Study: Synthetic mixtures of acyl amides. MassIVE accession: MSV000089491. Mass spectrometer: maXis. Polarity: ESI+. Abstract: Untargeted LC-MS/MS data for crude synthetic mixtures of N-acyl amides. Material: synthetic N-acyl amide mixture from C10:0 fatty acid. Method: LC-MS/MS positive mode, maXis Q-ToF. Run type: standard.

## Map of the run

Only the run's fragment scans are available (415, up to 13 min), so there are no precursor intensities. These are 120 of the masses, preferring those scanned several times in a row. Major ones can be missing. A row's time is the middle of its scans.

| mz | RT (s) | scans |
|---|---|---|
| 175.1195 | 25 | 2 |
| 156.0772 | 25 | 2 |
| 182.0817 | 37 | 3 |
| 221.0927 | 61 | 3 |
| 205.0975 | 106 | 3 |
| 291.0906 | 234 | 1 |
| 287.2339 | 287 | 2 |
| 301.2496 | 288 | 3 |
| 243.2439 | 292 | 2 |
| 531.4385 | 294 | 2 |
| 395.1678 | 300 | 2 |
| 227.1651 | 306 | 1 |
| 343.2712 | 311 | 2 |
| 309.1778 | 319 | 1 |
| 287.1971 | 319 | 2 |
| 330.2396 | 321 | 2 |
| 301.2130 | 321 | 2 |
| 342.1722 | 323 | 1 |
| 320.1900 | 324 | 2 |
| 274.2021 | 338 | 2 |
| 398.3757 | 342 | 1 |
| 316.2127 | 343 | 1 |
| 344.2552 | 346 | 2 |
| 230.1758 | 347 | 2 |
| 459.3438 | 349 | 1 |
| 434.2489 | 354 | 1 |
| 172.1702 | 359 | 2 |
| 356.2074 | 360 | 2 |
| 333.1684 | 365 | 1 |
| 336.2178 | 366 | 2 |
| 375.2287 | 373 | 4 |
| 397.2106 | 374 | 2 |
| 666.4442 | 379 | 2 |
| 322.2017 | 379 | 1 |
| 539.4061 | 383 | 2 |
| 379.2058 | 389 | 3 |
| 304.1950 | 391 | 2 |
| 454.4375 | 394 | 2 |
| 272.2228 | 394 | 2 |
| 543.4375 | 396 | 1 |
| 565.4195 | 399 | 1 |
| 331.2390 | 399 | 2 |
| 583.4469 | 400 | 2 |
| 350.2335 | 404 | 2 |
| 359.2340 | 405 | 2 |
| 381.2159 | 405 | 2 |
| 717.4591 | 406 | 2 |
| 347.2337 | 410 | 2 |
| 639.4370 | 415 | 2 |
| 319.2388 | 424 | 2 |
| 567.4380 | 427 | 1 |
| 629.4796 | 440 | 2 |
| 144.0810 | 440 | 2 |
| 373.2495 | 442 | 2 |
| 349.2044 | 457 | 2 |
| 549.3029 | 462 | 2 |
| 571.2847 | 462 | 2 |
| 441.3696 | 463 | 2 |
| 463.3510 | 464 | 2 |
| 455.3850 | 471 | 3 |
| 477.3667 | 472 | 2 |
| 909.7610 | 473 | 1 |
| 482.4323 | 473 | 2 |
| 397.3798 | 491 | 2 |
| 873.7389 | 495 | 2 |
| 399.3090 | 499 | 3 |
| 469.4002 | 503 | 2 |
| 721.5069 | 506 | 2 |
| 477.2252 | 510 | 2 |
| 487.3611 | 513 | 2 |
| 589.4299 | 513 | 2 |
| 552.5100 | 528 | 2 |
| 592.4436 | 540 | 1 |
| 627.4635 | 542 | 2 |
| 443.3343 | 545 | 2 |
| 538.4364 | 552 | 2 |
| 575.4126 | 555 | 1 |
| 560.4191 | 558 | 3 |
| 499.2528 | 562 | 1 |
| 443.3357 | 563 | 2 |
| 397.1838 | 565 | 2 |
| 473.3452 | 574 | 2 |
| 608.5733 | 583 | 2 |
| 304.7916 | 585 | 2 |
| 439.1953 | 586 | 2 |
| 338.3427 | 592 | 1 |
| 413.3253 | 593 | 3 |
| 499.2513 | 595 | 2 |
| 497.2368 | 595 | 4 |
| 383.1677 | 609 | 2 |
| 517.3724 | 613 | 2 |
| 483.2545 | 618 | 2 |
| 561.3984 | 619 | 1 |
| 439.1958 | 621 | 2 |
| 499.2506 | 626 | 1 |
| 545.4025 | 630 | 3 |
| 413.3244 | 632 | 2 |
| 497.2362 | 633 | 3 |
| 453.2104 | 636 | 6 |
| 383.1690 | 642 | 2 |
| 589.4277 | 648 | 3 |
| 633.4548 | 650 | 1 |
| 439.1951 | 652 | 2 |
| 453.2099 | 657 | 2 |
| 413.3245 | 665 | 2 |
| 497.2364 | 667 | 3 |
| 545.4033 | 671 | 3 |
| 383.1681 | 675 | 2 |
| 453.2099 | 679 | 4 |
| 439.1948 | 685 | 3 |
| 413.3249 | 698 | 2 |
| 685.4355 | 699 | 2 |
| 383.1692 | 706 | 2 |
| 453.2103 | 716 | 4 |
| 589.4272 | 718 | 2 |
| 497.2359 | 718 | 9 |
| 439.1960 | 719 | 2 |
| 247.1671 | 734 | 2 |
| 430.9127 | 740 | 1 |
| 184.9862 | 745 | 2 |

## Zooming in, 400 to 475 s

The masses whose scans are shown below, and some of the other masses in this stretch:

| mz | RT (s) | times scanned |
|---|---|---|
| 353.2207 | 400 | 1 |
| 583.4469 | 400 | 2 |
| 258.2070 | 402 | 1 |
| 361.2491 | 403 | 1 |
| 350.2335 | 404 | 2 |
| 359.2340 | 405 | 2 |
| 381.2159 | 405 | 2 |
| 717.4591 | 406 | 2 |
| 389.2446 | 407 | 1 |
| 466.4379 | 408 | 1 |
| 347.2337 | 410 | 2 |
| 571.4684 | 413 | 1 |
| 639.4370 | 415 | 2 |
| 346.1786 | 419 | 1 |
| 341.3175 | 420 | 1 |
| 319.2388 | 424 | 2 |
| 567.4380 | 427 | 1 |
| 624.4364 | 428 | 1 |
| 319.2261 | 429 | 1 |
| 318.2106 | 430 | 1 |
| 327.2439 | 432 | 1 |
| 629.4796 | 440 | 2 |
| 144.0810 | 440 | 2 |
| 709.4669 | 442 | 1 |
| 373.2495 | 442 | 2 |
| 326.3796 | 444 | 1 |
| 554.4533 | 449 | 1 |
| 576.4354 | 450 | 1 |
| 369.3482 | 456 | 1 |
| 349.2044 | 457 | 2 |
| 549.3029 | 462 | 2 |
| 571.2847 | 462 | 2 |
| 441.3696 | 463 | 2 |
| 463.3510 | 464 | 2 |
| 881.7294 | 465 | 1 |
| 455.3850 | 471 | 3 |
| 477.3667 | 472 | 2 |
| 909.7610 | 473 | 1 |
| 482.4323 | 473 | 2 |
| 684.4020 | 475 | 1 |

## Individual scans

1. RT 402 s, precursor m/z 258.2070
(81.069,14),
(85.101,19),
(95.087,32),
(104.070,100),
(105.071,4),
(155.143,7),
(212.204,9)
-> C14H28NO3+; most likely C14H27NO3 as [M+H]+. No structure assigned. Estimated probability 0.95.
Fragment ions: 81.069 C6H9+; 85.101 C6H13+; 95.087 C7H11+; 104.070 C4H10NO2+; 105.071 C8H9+; 155.143 C10H19O+

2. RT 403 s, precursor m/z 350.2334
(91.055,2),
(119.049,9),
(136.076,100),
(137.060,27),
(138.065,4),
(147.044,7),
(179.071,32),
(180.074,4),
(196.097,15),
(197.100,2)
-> Level 3: related to the [M+H]+ ion of C10:0 N-Acyl Tyrosine, CCCCCCCCCC(=O)NC(Cc1ccc(O)cc1)C(=O)O, with +CH2 (+14.0157 Da). 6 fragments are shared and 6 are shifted. Ion C20H32NO4+, neutral C20H31NO4. Most simply one more CH2 (methylated form or homolog), position undetermined.
Fragment ions: 91.055 C7H7+; 119.049 C8H7O+; 136.076 C8H10NO+; 137.060 C8H9O2+; 147.044 C9H7O2+; 179.071 C10H11O3+; 196.097 C10H14NO3+

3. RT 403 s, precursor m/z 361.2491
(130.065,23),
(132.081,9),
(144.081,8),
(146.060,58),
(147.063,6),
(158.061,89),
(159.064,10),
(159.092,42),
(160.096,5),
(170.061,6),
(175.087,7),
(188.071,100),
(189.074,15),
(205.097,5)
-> C21H33N2O3+; most likely C21H32N2O3 as [M+H]+. No structure assigned. Estimated probability 0.84.
Candidates for C21H32N2O3 [M+H]+, with the chance of each: CCCCCCCCC(C)NC(Cc1c[nH]c2ccc(O)cc12)C(=O)O 9%; NC(Cc1c[nH]c2ccccc12)C(=O)OCCCCCCCCCCO (in silico) 7%; CCCCCCCCCC(O)NC(Cc1c[nH]c2ccccc12)C(=O)O (in silico) 4%; O=C(CCCCCCCCCCO)NCCc1c[nH]c2ccc(O)cc12 (in silico) 4%; none of these 76%
Fragment ions: 130.065 C9H8N+; 132.081 C9H10N+; 144.081 C10H10N+; 146.060 C9H8NO+; 158.061 C10H8NO+; 159.092 C10H11N2+; 170.061 C11H8NO+; 175.087 C10H11N2O+; 188.071 C11H10NO2+; 205.097 C11H13N2O2+

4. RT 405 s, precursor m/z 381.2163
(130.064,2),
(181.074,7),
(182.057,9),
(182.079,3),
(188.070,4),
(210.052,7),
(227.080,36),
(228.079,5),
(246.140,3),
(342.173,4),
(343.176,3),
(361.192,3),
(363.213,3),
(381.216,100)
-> [M+Na]+ of C21H30N2O3; probably C10:0 N-Acyl Tryptophan, CCCCCCCCCC(=O)NC(Cc1c[nH]c2ccccc12)C(=O)O or a near isomer. Estimated probability 0.73. Likely class: Carboxylic acids and derivatives.
Candidates for C21H30N2O3 [M+Na]+, with the chance of each: C10:0 N-Acyl Tryptophan, CCCCCCCCCC(=O)NC(Cc1c[nH]c2ccccc12)C(=O)O 44%; none of these 56%
Fragment ions: 181.074 C10H10N2Na+; 182.057 C10H9NNaO+; 210.052 C11H9NNaO2+; 227.080 C11H12N2NaO2+; 228.079 C14H12O3+•; 381.216 C21H30N2NaO3+ precursor

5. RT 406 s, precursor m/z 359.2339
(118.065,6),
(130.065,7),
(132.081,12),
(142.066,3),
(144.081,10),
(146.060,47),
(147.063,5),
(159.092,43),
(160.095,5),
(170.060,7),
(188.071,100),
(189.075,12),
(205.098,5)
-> Elutes with scan 4, and the two masses fit one molecule, C21H30N2O3, as [M+Na]+ there and [M+H]+ here. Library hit: C10:0 N-Acyl Tryptophan; C21H30N2O3; [M+H]+; C(CCCCCCCC)C(=O)NC(Cc1c[nH]c2ccccc12)C(=O)O.
Fragment ions: 118.065 C8H8N+; 130.065 C9H8N+ indolylmethyl (quinolinium); 132.081 C9H10N+; 142.066 C10H8N+; 144.081 C10H10N+; 146.060 C9H8NO+; 159.092 C10H11N2+ tryptophan immonium; 170.060 C11H8NO+; 188.071 C11H10NO2+; 205.098 C11H13N2O2+

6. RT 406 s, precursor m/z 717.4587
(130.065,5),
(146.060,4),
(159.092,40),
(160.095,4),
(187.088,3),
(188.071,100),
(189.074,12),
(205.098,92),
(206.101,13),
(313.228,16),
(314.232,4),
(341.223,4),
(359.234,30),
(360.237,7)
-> Comes out with scan 4, and together they fit one molecule, C21H30N2O3, as [M+Na]+ there and [2M+H]+ here. That would make the ion C42H61N4O6+.
Fragment ions: 130.065 C9H8N+; 159.092 C10H11N2+; 188.071 C11H10NO2+; 205.098 C11H13N2O2+; 313.228 C20H29N2O+; 341.223 C21H29N2O2+; 359.234 C21H31N2O3+

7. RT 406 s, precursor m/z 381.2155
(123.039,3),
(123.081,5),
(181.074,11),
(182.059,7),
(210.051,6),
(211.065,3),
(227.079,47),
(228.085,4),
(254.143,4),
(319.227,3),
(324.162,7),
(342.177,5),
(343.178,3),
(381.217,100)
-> C21H30N2NaO3+; most likely C21H30N2O3 as [M+Na]+. No structure assigned. Estimated probability 0.76.
Candidates for C21H30N2O3 [M+Na]+, with the chance of each: C10:0 N-Acyl Tryptophan, CCCCCCCCCC(=O)NC(Cc1c[nH]c2ccccc12)C(=O)O 44%; none of these 56%
Fragment ions: 123.081 C8H11O+; 181.074 C10H10N2Na+; 182.059 C10H9NNaO+; 227.079 C11H12N2NaO2+; 381.217 C21H30N2NaO3+ precursor

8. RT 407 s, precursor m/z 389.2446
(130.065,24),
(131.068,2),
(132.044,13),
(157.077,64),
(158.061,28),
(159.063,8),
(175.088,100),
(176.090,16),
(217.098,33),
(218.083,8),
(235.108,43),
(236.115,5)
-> Ion formula probably C22H33N2O4+. Estimated probability 0.56.
Fragment ions: 130.065 C9H8N+; 132.044 C8H6NO+; 157.077 C10H9N2+; 158.061 C10H8NO+; 175.088 C10H11N2O+; 217.098 C12H13N2O2+; 235.108 C12H15N2O3+

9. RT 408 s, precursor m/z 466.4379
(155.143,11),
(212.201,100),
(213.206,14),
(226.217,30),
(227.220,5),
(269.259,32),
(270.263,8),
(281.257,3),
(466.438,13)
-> Ion formula probably C28H56N3O2+. Estimated probability 0.54.
Fragment ions: 155.143 C10H19O+; 212.201 C13H26NO+; 226.217 C14H28NO+; 269.259 C16H33N2O+; 466.438 C28H56N3O2+ precursor

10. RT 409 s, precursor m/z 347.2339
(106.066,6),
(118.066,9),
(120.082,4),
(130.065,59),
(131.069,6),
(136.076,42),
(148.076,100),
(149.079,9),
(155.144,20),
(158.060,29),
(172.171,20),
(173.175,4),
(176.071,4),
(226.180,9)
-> Ion formula C20H31N2O3+; adduct and structure open. This scan alone may not settle the call. Estimated probability 0.92.
Fragment ions: 106.066 C7H8N+; 118.066 C8H8N+; 130.065 C9H8N+; 136.076 C8H10NO+; 148.076 C9H10NO+; 155.144 C10H19O+; 158.060 C10H8NO+; 176.071 C10H10NO2+; 226.180 C13H24NO2+

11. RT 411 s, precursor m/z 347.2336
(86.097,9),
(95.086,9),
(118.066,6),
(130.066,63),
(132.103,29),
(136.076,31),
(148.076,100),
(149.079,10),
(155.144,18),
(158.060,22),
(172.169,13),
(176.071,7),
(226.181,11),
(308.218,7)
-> Ion formula probably C20H31N2O3+. This scan alone may not settle the call. Estimated probability 0.89.
Fragment ions: 86.097 C5H12N+; 95.086 C7H11+; 118.066 C8H8N+; 130.066 C9H8N+; 132.103 C6H14NO2+; 136.076 C8H10NO+; 148.076 C9H10NO+; 155.144 C10H19O+; 158.060 C10H8NO+; 172.169 C10H22NO+; 176.071 C10H10NO2+; 226.181 C13H24NO2+

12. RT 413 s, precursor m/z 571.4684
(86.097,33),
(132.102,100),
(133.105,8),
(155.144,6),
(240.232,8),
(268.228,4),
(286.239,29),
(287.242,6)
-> Ion formula C32H63N2O6+; adduct and structure open. Estimated probability 1.00. Likely class: Carboxylic acids and derivatives.
Fragment ions: 86.097 C5H12N+; 132.102 C6H14NO2+; 155.144 C10H19O+; 240.232 C15H30NO+; 286.239 C16H32NO3+

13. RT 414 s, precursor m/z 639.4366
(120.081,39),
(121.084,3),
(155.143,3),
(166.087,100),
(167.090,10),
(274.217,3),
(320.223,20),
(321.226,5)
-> Ion formula C38H59N2O6+; adduct and structure open. Estimated probability 0.97. Likely class: Carboxylic acids and derivatives.
Fragment ions: 120.081 C8H10N+; 166.087 C9H12NO2+; 320.223 C19H30NO3+

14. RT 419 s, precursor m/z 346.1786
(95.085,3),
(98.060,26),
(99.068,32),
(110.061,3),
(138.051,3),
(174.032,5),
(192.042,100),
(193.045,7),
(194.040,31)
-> [M+K]+ of C18H29NO3; probably N-[2-(3,4-dihydroxyphenyl)ethyl]decanamide, CCCCCCCCCC(=O)NCCc1ccc(O)c(O)c1 or a near isomer. Estimated probability 0.72.
Candidates for C18H29NO3 [M+K]+, with the chance of each: N-[2-(3,4-dihydroxyphenyl)ethyl]decanamide, CCCCCCCCCC(=O)NCCc1ccc(O)c(O)c1 43%; none of these 57%
Fragment ions: 98.060 C5H8NO+; 174.032 C8H9KNO+; 192.042 C8H11KNO2+

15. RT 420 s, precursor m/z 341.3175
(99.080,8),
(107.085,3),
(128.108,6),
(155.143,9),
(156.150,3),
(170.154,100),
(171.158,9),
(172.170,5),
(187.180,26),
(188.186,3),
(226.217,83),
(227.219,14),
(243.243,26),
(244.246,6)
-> Ion formula C20H41N2O2+; adduct and structure open. Estimated probability 0.97.
Fragment ions: 99.080 C6H11O+; 128.108 C7H14NO+; 155.143 C10H19O+; 170.154 C10H20NO+; 172.170 C10H22NO+; 187.180 C10H23N2O+; 226.217 C14H28NO+

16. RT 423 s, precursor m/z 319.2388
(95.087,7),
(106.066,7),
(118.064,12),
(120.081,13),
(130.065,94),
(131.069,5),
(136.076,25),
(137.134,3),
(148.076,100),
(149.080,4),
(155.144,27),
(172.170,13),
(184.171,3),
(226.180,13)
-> C19H31N2O2+; most likely C19H30N2O2 as [M+H]+. No structure assigned. Estimated probability 0.84.
Candidates for C19H30N2O2 [M+H]+, with the chance of each: CCCCCCCCCC(=O)NCCC(=O)c1ccccc1N (in silico) 20%; none of these 80%
Fragment ions: 106.066 C7H8N+; 118.064 C8H8N+; 120.081 C8H10N+; 130.065 C9H8N+; 136.076 C8H10NO+; 148.076 C9H10NO+; 155.144 C10H19O+; 172.170 C10H22NO+

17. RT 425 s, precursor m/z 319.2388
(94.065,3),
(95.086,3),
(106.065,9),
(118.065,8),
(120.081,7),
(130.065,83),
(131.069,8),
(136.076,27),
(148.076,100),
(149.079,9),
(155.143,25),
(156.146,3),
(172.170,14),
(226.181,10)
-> C19H31N2O2+; most likely C19H30N2O2 as [M+H]+. No structure assigned. Estimated probability 0.84.
Candidates for C19H30N2O2 [M+H]+, with the chance of each: CCCCCCCCCC(=O)NCCC(=O)c1ccccc1N (in silico) 20%; none of these 80%
Fragment ions: 106.065 C7H8N+; 118.065 C8H8N+; 120.081 C8H10N+; 130.065 C9H8N+; 136.076 C8H10NO+; 148.076 C9H10NO+; 155.143 C10H19O+; 172.170 C10H22NO+; 226.181 C13H24NO2+ (loss of C6H7N)

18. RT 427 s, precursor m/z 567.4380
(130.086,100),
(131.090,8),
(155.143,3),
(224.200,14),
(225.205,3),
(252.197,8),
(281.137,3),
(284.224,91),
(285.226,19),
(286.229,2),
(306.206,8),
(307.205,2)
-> Ion formula probably C32H59N2O6+. Estimated probability 0.56.
Fragment ions: 130.086 C6H12NO2+; 252.197 C15H26NO2+; 284.224 C16H30NO3+

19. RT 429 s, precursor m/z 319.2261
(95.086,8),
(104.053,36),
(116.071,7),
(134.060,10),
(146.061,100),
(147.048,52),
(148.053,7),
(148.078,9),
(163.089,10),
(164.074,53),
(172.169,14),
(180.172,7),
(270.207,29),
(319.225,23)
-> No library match. Formula: undetermined. Small ions: 116.071 C5H10NO2+, 95.086 C7H11+.

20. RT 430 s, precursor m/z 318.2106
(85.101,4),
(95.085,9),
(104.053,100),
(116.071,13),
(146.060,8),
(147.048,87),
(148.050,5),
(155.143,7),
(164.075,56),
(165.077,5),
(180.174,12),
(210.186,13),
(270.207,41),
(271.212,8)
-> Likely methyl (2S)-2-(decanoylamino)-4-methylsulfanylbutanoate, CCCCCCCCCC(=O)NC(CCSC)C(=O)OC (C16H31NO3S, [M+H]+). Estimated probability 0.72. Likely class: Carboxylic acids and derivatives.
Candidates for C16H31NO3S [M+H]+, with the chance of each: methyl (2S)-2-(decanoylamino)-4-methylsulfanylbutanoate, CCCCCCCCCC(=O)NC(CCSC)C(=O)OC 72%; none of these 28%
Fragment ions: 85.101 C6H13+; 95.085 C7H11+; 104.053 C4H10NS+; 116.071 C5H10NO2+; 147.048 C6H11O2S+; 155.143 C10H19O+; 164.075 C6H14NO2S+; 210.186 C13H24NO+; 270.207 C15H28NO3+ (loss of CH4S)

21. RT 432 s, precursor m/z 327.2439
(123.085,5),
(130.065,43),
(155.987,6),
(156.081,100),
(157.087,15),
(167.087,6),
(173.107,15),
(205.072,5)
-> Ion formula probably C21H31N2O+. Estimated probability 0.85.
Candidates for C21H30N2O [M+H]+, with the chance of each: CCCCN1CCc2c(n(C)c3ccccc23)CCCC2OC2C1 7%; 1-(1,3,4,5-tetrahydropyrido[4,3-b]indol-2-yl)decan-1-one, CCCCCCCCCC(=O)N1CCc2[nH]c3ccccc3c2C1 5%; CC(C)=CCN1c2ccccc2C2(C(O)C=C(C)C)CCN(C)C12 (in silico) 4%; none of these 84%
Fragment ions: 130.065 C9H8N+; 156.081 C11H10N+; 167.087 C13H11+; 173.107 C11H13N2+

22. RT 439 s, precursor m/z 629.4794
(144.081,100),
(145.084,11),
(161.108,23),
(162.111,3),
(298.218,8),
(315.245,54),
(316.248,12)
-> Ion formula C40H61N4O2+; adduct and structure open. Estimated probability 0.99. Likely class: Indoles and derivatives.
Fragment ions: 144.081 C10H10N+; 161.108 C10H13N2+; 298.218 C20H28NO+; 315.245 C20H31N2O+

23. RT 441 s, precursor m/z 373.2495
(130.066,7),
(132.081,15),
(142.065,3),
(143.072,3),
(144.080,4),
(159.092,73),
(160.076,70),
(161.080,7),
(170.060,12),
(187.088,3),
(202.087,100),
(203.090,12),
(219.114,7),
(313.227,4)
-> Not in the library, but it fragments like C10:0 N-Acyl Tryptophan (CCCCCCCCCC(=O)NC(Cc1c[nH]c2ccccc12)C(=O)O) offset by +14.0157 = +CH2. (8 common, 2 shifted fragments) That gives C22H32N2O3 ([M+H]+). Suggests one more CH2 (methylated form or homolog). The formula is firmer than the structure.
Fragment ions: 130.066 C9H8N+; 132.081 C9H10N+; 142.065 C10H8N+; 144.080 C10H10N+; 159.092 C10H11N2+; 160.076 C10H10NO+; 170.060 C11H8NO+; 187.088 C11H11N2O+; 202.087 C12H12NO2+

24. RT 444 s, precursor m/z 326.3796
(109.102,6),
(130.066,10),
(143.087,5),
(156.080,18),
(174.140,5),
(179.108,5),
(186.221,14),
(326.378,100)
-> Ion formula probably C22H48N+.

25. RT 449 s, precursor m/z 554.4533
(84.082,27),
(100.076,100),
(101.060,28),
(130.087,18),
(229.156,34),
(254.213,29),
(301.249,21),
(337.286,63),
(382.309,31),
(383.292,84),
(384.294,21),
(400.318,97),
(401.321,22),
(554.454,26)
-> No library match. Ranked ion formulas (unconfirmed): C31H60N3O5+ 0.84. Top candidate: [M+H]+ of C31H59N3O5. Under C31H60N3O5+: fragment formulas: 400.318 C21H42N3O4+, 383.292 C21H39N2O4+, 337.286 C20H37N2O2+, 301.249 C16H33N2O3+, 254.213 C15H28NO2+, 229.156 C11H21N2O3+, 130.087 C6H12NO2+, 101.060 C5H9O2+, 100.076 C5H10NO+, 84.082 C5H10N+.

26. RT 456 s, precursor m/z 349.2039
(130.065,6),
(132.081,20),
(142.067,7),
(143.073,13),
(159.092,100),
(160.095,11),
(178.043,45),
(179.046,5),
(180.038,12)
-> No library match. Formula: undetermined. Small ions: 159.092 C10H11N2+, 132.081 C9H10N+. Commonly read as 159.092 (tryptophan immonium), though other structures fit.

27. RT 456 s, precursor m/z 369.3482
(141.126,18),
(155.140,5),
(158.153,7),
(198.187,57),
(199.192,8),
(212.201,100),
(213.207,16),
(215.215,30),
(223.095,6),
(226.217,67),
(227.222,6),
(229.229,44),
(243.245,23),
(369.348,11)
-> C22H45N2O2+; most likely C22H44N2O2 as [M+H]+. No structure assigned. Estimated probability 0.76.
Candidates for C22H44N2O2 [M+H]+, with the chance of each: N-[4-(nonanoylamino)butyl]nonanamide, CCCCCCCCC(=O)NCCCCNC(=O)CCCCCCCC 29%; none of these 71%
Fragment ions: 198.187 C12H24NO+; 212.201 C13H26NO+; 226.217 C14H28NO+; 243.245 C14H31N2O+; 369.348 C22H45N2O2+ precursor

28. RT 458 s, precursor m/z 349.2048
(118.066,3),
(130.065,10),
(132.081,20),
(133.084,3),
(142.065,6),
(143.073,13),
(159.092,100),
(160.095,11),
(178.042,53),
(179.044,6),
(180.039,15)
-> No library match. Ranked ion formulas (unconfirmed): C20H30ClN2O+ 0.29; C19H30N2O2P+ 0.12. Small ions: 159.092 C10H11N2+, 132.081 C9H10N+, 130.065 C9H8N+. Commonly read as 159.092 (tryptophan immonium), though other structures fit.

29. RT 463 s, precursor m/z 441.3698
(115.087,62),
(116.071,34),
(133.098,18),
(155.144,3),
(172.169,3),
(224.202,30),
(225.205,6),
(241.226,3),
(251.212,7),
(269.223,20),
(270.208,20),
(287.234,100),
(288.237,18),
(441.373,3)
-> [M+H]+ of C25H48N2O4; best candidate, uncertain: 2,5-bis(decanoylamino)pentanoic acid, CCCCCCCCCC(=O)NCCCC(NC(=O)CCCCCCCCC)C(=O)O. Estimated probability 0.57. Likely class: Carboxylic acids and derivatives.
Candidates for C25H48N2O4 [M+H]+, with the chance of each: 2,5-bis(decanoylamino)pentanoic acid, CCCCCCCCCC(=O)NCCCC(NC(=O)CCCCCCCCC)C(=O)O 57%; 5-amino-2-[di(decanoyl)amino]pentanoic acid, CCCCCCCCCC(=O)N(C(=O)CCCCCCCCC)C(CCCN)C(=O)O 13%; none of these 30%
Fragment ions: 115.087 C5H11N2O+; 116.071 C5H10NO2+; 133.098 C5H13N2O2+; 224.202 C14H26NO+; 251.212 C15H27N2O+; 269.223 C15H29N2O2+; 270.208 C15H28NO3+; 287.234 C15H31N2O3+; 441.373 C25H49N2O4+ precursor

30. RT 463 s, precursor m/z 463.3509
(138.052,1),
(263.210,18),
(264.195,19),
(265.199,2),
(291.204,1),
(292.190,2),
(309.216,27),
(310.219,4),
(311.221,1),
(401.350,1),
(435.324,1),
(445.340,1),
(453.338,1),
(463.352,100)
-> Comes out with scan 29, and together they fit one molecule, C25H48N2O4, as [M+H]+ there and [M+Na]+ here. [M+Na]+ of C25H48N2O4; best candidate, uncertain: 2,5-bis(decanoylamino)pentanoic acid, CCCCCCCCCC(=O)NCCCC(NC(=O)CCCCCCCCC)C(=O)O. Estimated probability 0.50. Likely class: Carboxylic acids and derivatives. This ion alone may not settle the call.
Fragment ions: 263.210 C14H28N2NaO+; 264.195 C16H26NO2+; 292.190 C15H27NNaO3+; 309.216 C15H30N2NaO3+; 445.340 C25H46N2NaO3+ (loss of H2O); 463.352 C25H48N2NaO4+ precursor

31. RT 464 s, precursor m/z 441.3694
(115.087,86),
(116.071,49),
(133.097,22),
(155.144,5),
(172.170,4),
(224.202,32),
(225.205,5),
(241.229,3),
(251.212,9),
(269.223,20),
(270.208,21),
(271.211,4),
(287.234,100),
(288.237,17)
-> [M+H]+ of C25H48N2O4; best candidate, uncertain: 2,5-bis(decanoylamino)pentanoic acid, CCCCCCCCCC(=O)NCCCC(NC(=O)CCCCCCCCC)C(=O)O. Estimated probability 0.57. Likely class: Carboxylic acids and derivatives.
Candidates for C25H48N2O4 [M+H]+, with the chance of each: 2,5-bis(decanoylamino)pentanoic acid, CCCCCCCCCC(=O)NCCCC(NC(=O)CCCCCCCCC)C(=O)O 57%; 5-amino-2-[di(decanoyl)amino]pentanoic acid, CCCCCCCCCC(=O)N(C(=O)CCCCCCCCC)C(CCCN)C(=O)O 13%; none of these 30%
Fragment ions: 115.087 C5H11N2O+; 116.071 C5H10NO2+; 133.097 C5H13N2O2+; 155.144 C10H19O+; 172.170 C10H22NO+; 224.202 C14H26NO+; 251.212 C15H27N2O+; 269.223 C15H29N2O2+; 270.208 C15H28NO3+; 287.234 C15H31N2O3+

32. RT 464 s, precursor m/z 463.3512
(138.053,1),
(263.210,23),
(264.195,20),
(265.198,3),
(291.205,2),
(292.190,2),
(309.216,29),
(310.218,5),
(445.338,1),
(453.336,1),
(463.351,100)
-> Elutes with scan 29, and the two masses fit one molecule, C25H48N2O4, as [M+H]+ there and [M+Na]+ here. [M+Na]+ of C25H48N2O4; best candidate, uncertain: 2,5-bis(decanoylamino)pentanoic acid, CCCCCCCCCC(=O)NCCCC(NC(=O)CCCCCCCCC)C(=O)O. Estimated probability 0.51. Likely class: Carboxylic acids and derivatives. This ion alone may not settle the call.
Fragment ions: 263.210 C14H28N2NaO+; 264.195 C14H27NNaO2+; 291.205 C15H28N2NaO2+; 292.190 C15H27NNaO3+; 309.216 C15H30N2NaO3+; 463.351 C25H48N2NaO4+ precursor

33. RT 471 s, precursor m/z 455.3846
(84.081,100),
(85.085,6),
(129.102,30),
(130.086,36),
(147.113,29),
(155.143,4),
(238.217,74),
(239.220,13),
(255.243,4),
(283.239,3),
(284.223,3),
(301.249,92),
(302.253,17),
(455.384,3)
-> C26H51N2O4+; most likely C26H50N2O4 as [M+H]+. No structure assigned. Estimated probability 1.00. Likely class: Carboxylic acids and derivatives.
Fragment ions: 84.081 C5H10N+; 129.102 C6H13N2O+; 130.086 C6H12NO2+; 147.113 C6H15N2O2+; 238.217 C15H28NO+; 255.243 C15H31N2O+; 301.249 C16H33N2O3+; 455.384 C26H51N2O4+ precursor

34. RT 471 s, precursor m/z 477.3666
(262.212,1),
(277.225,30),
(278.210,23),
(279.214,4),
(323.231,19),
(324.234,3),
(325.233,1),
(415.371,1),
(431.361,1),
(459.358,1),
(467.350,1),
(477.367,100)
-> Elutes with scan 33, and together they fit one molecule, C26H50N2O4, as [M+H]+ there and [M+Na]+ here. So this ion is probably C26H50N2NaO4+.
Fragment ions: 277.225 C15H30N2NaO+; 278.210 C15H29NNaO2+; 323.231 C16H32N2NaO3+; 477.367 C26H50N2NaO4+ precursor

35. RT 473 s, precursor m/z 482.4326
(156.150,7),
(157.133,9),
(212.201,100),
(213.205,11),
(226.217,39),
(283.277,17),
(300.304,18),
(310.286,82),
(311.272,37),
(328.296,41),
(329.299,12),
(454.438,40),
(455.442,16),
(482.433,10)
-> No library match. Ranked ion formulas (unconfirmed): C28H56N3O3+ 0.28. Neutral losses: CO to 454.438. Small ions: 156.150 C8H18N3+.

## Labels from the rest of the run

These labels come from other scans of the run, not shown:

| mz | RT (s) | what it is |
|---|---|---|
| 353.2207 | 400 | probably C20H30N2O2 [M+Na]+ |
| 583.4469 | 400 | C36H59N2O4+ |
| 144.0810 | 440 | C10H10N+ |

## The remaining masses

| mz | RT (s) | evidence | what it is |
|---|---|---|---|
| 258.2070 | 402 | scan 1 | probably C14H27NO3 [M+H]+ |
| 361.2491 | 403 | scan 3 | probably C21H32N2O3 [M+H]+ |
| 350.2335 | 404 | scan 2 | probably C20H31NO4 [M+H]+ |
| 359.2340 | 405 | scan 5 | putatively C10:0 N-Acyl Tryptophan, C21H30N2O3 [M+H]+ |
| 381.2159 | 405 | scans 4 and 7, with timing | probably [M+Na]+ of the molecule that gives 359.2340 (putatively C10:0 N-Acyl Tryptophan) |
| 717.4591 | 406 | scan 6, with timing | probably [2M+H]+ of the molecule that gives 359.2340 (putatively C10:0 N-Acyl Tryptophan) |
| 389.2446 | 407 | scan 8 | tentatively C22H33N2O4+ |
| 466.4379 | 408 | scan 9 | tentatively C28H56N3O2+ |
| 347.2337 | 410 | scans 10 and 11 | probably C20H31N2O3+ |
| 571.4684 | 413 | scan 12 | C32H63N2O6+ |
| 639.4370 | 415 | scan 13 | C38H59N2O6+ |
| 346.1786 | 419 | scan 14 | likely N-[2-(3,4-dihydroxyphenyl)ethyl]decanamide or an isomer, C18H29NO3 [M+K]+ |
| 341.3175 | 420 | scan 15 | C20H41N2O2+ |
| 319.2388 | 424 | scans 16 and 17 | probably C19H30N2O2 [M+H]+ |
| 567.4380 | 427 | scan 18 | tentatively C32H59N2O6+ |
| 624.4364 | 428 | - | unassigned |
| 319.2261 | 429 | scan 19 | unassigned |
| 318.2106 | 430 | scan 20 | likely methyl (2S)-2-(decanoylamino)-4-methylsulfanylbutanoate, C16H31NO3S [M+H]+ |
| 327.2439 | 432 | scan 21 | tentatively C21H31N2O+ |
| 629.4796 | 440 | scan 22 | C40H61N4O2+ |
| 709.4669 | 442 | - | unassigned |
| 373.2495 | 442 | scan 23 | probably C22H32N2O3 [M+H]+ |
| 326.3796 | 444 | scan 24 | tentatively C22H48N+ |
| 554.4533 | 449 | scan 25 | unassigned |
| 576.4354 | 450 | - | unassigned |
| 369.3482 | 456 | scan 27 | probably C22H44N2O2 [M+H]+ |
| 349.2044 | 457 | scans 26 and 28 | unassigned |
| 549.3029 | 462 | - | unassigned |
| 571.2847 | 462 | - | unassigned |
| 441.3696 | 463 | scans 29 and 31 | tentatively 2,5-bis(decanoylamino)pentanoic acid, C25H48N2O4 [M+H]+ |
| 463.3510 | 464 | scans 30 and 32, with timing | probably [M+Na]+ of the molecule that gives 441.3696 (tentatively 2,5-bis(decanoylamino)pentanoic acid) |
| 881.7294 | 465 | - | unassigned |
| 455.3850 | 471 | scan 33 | probably C26H50N2O4 [M+H]+ |
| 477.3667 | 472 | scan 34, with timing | probably [M+Na]+ of the molecule that gives 455.3850 (C26H50N2O4) |
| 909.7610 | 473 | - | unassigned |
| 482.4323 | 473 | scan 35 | unassigned |
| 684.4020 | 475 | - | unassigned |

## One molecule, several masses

- At 405 s, 3 masses probably come from one molecule, putatively C10:0 N-Acyl Tryptophan (C21H30N2O3): 359.2340 [M+H]+, 381.2159 [M+Na]+ and 717.4591 [2M+H]+.
- At 463 s, 2 masses probably come from one molecule, tentatively 2,5-bis(decanoylamino)pentanoic acid (C25H48N2O4): 441.3696 [M+H]+ and 463.3510 [M+Na]+.
- At 471 s, 2 masses probably come from one molecule, C26H50N2O4: 455.3850 [M+H]+ and 477.3667 [M+Na]+.